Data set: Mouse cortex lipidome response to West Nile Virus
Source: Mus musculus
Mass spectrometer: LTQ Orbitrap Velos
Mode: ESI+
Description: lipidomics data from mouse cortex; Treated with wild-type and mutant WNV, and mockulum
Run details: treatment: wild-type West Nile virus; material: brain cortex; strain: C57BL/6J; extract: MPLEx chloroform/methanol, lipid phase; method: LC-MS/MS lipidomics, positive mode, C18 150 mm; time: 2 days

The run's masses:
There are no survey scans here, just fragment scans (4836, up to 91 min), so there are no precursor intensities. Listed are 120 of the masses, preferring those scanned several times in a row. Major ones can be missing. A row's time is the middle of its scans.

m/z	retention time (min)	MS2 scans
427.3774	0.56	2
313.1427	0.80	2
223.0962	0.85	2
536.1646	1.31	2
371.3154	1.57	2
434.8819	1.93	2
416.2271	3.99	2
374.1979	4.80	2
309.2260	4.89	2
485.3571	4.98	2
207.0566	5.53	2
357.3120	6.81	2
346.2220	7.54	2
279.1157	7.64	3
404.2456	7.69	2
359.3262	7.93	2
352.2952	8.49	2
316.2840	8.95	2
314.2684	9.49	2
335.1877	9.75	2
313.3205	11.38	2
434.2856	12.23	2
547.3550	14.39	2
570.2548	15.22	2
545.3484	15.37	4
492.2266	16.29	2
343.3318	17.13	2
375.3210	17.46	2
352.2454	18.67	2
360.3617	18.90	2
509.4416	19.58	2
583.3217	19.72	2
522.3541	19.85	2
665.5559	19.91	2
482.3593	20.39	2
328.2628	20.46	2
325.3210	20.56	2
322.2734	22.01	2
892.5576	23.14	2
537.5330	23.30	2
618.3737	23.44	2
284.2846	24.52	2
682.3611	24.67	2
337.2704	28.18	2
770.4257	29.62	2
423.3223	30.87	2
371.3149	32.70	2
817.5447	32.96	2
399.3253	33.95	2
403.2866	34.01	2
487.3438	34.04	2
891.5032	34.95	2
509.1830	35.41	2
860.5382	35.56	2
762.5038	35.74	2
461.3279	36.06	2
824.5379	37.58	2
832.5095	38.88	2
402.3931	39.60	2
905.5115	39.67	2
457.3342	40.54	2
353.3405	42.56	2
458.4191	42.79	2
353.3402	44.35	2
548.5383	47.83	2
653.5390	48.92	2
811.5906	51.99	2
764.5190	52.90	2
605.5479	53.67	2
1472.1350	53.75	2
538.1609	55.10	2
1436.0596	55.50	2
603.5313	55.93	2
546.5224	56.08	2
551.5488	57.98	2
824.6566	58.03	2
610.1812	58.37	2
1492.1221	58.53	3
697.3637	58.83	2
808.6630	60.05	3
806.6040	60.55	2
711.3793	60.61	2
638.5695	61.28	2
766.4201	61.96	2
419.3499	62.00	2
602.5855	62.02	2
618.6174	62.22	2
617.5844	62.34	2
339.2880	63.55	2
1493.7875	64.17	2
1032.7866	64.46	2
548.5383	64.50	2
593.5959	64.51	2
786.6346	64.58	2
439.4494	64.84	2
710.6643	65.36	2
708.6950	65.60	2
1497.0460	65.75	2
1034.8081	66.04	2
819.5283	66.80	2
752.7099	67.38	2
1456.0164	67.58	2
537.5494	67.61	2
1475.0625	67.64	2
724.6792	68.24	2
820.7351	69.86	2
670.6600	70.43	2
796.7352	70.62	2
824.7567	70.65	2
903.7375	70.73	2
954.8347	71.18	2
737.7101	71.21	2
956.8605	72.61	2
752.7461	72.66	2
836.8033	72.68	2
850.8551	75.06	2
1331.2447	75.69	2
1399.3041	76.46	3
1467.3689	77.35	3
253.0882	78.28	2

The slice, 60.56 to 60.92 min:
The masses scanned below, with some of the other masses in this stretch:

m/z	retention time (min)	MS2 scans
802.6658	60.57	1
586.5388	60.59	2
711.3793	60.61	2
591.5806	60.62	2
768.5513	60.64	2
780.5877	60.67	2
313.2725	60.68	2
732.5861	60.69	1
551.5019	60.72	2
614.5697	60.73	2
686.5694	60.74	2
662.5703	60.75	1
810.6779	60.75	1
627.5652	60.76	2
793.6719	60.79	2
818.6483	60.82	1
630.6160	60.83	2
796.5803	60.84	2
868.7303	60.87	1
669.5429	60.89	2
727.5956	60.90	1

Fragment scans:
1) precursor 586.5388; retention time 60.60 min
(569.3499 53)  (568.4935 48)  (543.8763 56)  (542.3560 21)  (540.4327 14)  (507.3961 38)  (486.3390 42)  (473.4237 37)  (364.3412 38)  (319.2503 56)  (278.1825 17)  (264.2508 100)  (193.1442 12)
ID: Composition C35H72NO5+; not identified further. This scan alone may not settle the call.

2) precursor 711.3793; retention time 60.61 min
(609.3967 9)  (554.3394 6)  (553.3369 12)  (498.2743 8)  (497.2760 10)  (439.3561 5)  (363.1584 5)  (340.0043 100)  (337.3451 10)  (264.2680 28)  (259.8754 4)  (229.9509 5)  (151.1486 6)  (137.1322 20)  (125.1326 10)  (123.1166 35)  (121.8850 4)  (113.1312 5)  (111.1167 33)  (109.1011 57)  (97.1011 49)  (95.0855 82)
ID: By mass alone: 151.1486 C11H19+, 137.1322 C10H17+, 125.1326 C9H17+, 123.1166 C9H15+, 111.1167 C8H15+, 109.1011 C8H13+, 97.1011 C7H13+, 95.0855 C7H11+.

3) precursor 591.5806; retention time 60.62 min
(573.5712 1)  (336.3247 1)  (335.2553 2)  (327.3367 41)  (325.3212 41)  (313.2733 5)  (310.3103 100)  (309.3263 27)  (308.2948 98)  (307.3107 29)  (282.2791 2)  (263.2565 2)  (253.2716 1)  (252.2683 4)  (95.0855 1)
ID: [M+H]+ of C38H74N2O2; a weak lead is N-[2-[[(Z)-octadec-9-enoyl]amino]ethyl]octadecanamide, CCCCCCCCC=CCCCCCCCC(=O)NCCNC(=O)CCCCCCCCCCCCCCCCC or something close to it. Likely class: Fatty Acyls.
Fragment ions:
307.3107: C20H39N2+
308.2948: C20H38NO+
309.3263: C20H41N2+
310.3103: C20H40NO+
325.3212: C20H41N2O+
327.3367: C20H43N2O+

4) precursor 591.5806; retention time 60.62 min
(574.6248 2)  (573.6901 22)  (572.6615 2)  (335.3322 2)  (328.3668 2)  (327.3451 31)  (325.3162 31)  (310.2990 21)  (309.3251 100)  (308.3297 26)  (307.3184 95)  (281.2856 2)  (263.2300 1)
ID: Tentative composition C38H75N2O2+. This scan alone may not settle the call.

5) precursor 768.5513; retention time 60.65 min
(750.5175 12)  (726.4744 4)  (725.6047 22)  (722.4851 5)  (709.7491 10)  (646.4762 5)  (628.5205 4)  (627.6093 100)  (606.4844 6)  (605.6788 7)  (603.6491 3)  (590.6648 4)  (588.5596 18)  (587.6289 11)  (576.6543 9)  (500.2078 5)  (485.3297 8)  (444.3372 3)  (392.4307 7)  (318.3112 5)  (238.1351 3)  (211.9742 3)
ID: Tentative composition C43H79NO8P+. Much of the strong signal is not assigned to this ion.

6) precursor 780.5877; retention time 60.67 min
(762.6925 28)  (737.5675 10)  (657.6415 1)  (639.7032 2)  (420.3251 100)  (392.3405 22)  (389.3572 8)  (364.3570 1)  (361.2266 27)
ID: Tentative composition C45H83NO7P+. Likely class: Glycerophospholipids. This scan alone may not settle the call.

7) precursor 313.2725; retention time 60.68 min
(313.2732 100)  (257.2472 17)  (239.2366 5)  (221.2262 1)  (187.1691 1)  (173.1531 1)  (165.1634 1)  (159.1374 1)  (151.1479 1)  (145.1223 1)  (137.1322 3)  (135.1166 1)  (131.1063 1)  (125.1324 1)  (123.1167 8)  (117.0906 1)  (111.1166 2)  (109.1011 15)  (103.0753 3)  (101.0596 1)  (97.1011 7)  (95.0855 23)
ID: Composition C19H37O3+; not identified further. Likely class: Glycerolipids.
Fragment ions:
95.0855: C7H11+
97.1011: C7H13+
103.0753: C5H11O2+
109.1011: C8H13+
111.1166: C8H15+
117.0906: C6H13O2+
123.1167: C9H15+
135.1166: C10H15+
137.1322: C10H17+
151.1479: C11H19+
221.2262: C16H29+ (C3H8O3 lost)
239.2366: C16H31O+ (C3H6O2 lost)
257.2472: C16H33O2+ (C3H4O lost)
313.2732: C19H37O3+ precursor

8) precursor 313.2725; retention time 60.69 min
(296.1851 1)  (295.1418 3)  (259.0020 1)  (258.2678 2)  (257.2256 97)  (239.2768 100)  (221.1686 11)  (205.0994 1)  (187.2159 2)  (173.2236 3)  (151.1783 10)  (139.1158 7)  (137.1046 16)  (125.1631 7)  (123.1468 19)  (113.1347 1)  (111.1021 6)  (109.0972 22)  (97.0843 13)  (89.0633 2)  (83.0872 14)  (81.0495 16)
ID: Tentative composition C19H37O3+. This scan alone may not settle the call.

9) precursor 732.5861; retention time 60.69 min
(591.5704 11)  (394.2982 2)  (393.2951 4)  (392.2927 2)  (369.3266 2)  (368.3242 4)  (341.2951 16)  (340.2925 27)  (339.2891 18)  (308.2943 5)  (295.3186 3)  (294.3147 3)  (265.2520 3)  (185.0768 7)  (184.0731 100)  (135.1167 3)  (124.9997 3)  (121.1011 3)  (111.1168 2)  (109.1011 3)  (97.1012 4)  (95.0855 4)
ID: Tentative composition C41H83NO7P+. Likely class: Glycerophospholipids.
Fragment ions:
95.0855: C7H11+
184.0731: C5H15NO4P+
308.2943: C20H38NO+
339.2891: C21H39O3+
591.5704: C39H75O3+

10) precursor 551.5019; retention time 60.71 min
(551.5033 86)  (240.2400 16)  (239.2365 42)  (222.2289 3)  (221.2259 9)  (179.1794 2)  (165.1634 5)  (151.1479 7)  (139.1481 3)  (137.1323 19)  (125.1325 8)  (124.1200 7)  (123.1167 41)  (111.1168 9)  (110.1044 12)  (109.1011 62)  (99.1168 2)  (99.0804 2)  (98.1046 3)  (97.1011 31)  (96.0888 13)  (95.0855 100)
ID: Composition C35H67O4+; not identified further. Likely class: Glycerolipids.
Fragment ions:
95.0855: C7H11+
97.1011: C7H13+
109.1011: C8H13+
111.1168: C8H15+
123.1167: C9H15+
125.1325: C9H17+
137.1323: C10H17+
151.1479: C11H19+
165.1634: C12H21+
221.2259: C16H29+
239.2365: C16H31O+
551.5033: C35H67O4+ precursor

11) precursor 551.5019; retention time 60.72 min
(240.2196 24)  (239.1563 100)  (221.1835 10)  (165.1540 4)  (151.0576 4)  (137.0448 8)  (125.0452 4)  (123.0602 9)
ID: Composition C35H67O4+; not identified further. This scan alone may not settle the call.

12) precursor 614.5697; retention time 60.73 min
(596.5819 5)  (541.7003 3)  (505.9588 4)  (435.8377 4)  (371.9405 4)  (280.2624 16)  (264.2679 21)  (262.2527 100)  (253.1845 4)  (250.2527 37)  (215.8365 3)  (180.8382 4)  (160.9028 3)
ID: Tentative formulas, best first: C37H76NO5+ 0.84. Under C37H76NO5+: fragment formulas: 280.2624 C18H34NO+, 264.2679 C18H34N+, 262.2527 C18H32N+, 250.2527 C17H32N+.

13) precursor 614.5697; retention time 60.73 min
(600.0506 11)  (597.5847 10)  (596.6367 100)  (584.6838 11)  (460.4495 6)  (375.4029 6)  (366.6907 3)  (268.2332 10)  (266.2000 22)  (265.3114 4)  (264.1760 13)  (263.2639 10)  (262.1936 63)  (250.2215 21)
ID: Tentative composition C37H76NO5+. This scan alone may not settle the call.

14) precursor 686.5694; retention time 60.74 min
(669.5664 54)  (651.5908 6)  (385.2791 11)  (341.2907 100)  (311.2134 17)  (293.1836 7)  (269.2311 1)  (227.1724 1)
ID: Composition C43H76NO5+; not identified further. Likely class: Glycerolipids.
Fragment ions:
669.5664: C43H75NO4+•

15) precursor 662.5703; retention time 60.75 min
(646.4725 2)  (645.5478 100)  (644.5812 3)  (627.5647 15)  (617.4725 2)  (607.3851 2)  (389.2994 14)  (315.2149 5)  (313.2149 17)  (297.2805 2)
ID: Likely formula C41H72O5 ([M+NH4]+, ion C41H76NO5+). Likely class: Glycerolipids.
Fragment ions:
313.2149: C21H29O2+
315.2149: C17H31O5+
645.5478: C41H73O5+ (NH3 lost)

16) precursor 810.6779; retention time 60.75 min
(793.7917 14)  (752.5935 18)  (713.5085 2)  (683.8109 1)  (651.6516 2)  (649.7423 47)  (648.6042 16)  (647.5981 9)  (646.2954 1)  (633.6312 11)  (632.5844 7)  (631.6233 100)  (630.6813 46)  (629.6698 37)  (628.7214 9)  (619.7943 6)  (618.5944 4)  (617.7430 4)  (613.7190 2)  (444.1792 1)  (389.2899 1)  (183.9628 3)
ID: Tentative composition C48H92NO8+.

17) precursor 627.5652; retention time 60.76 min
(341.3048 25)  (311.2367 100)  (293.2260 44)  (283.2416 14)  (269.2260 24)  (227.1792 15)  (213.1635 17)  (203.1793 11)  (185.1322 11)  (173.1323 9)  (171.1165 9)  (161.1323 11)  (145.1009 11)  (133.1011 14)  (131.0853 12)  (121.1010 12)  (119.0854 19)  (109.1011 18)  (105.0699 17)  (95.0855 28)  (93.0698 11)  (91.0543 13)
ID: By mass alone: 173.1323 C13H17+, 171.1165 C13H15+, 161.1323 C12H17+, 145.1009 C11H13+, 133.1011 C10H13+, 131.0853 C10H11+, 121.1010 C9H13+, 119.0854 C9H11+, 109.1011 C8H13+, 105.0699 C8H9+, 95.0855 C7H11+, 93.0698 C7H9+, 91.0543 C7H7+. Tentative formulas, best first: C37H75N2O5+ 0.49.

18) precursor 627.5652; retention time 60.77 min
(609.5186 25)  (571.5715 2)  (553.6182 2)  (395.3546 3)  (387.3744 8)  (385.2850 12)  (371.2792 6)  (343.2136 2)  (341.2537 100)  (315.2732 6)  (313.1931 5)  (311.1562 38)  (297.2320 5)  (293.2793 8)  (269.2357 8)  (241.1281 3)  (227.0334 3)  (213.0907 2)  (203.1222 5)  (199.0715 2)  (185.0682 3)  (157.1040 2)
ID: Tentative composition C37H75N2O5+. Another ion of the same compound would help confirm this.

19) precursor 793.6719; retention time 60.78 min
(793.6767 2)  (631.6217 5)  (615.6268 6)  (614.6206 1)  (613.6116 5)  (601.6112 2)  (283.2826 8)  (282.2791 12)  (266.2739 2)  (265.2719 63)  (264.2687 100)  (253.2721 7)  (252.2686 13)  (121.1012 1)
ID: Tentatively the lipid HexCer 42:2;O2 (C48H91NO8, [M+H-H2O]+). The selected precursor is its M+1 isotope peak.

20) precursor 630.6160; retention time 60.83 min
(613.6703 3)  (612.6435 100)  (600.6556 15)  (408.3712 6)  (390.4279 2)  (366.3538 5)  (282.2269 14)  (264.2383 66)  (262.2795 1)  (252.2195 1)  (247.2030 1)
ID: Composition C42H80NO2+; not identified further. This scan alone may not settle the call. Much of the strong signal is not assigned to this ion.

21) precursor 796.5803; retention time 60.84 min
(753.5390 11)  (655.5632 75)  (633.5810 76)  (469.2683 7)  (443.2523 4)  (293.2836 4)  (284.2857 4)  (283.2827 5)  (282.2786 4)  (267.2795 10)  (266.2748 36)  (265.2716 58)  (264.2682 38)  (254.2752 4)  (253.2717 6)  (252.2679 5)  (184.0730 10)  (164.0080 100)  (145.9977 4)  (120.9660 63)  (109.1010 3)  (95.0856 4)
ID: Tentative composition C43H84NNaO8P+. Likely class: Glycerophospholipids.
Fragment ions:
95.0856: C7H11+
164.0080: C2H8NNaO4P+
252.2679: C17H34N+
264.2682: C18H34N+
282.2786: C18H36NO+
293.2836: C20H37O+
443.2523: C21H41NaO6P+
469.2683: C23H43NaO6P+
655.5632: C41H76NaO4+
753.5390: C41H79NaO8P+ (C2H5N lost)

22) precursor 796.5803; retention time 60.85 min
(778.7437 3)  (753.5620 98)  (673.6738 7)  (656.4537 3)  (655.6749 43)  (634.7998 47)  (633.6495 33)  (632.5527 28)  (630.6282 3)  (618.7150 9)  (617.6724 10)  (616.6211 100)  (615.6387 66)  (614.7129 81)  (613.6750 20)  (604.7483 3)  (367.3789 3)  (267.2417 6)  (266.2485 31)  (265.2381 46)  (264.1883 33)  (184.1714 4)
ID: Tentative composition C43H84NNaO8P+.

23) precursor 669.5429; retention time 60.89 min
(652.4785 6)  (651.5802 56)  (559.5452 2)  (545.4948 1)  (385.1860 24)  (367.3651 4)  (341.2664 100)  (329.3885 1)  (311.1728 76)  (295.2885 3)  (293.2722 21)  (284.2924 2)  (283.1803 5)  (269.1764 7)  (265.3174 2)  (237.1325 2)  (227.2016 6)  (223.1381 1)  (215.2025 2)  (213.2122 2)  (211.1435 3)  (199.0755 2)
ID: Composition C43H73O5+; not identified further. This scan alone may not settle the call. Much of the strong signal is not assigned to this ion.

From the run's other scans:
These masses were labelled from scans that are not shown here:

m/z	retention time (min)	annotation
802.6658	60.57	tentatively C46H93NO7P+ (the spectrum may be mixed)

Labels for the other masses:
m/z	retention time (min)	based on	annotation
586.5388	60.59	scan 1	probably C35H72NO5+
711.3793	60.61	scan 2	not assigned
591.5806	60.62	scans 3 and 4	tentatively N-[2-[[(Z)-octadec-9-enoyl]amino]ethyl]octadecanamide or an isomer, C38H74N2O2 [M+H]+, usually a lab contaminant
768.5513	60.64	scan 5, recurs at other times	tentatively C43H79NO8P+ (the spectrum may be mixed) (perhaps background, or a peak's tail)
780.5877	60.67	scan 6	tentatively C45H83NO7P+
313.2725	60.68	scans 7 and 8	C19H37O3+
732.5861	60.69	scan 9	tentatively C41H83NO7P+
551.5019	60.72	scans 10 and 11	C35H67O4+
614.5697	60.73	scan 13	tentatively C37H76NO5+
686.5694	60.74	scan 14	C43H76NO5+
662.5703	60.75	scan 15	probably C41H72O5 [M+NH4]+
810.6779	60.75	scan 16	tentatively C48H92NO8+
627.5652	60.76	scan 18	tentatively C37H75N2O5+
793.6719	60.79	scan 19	perhaps an isotope peak of C48H90NO7+
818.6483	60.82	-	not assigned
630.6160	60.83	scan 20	probably C42H80NO2+ (the spectrum may be mixed)
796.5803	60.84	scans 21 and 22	tentatively C43H84NNaO8P+
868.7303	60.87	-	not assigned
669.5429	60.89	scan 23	probably C43H73O5+ (the spectrum may be mixed)
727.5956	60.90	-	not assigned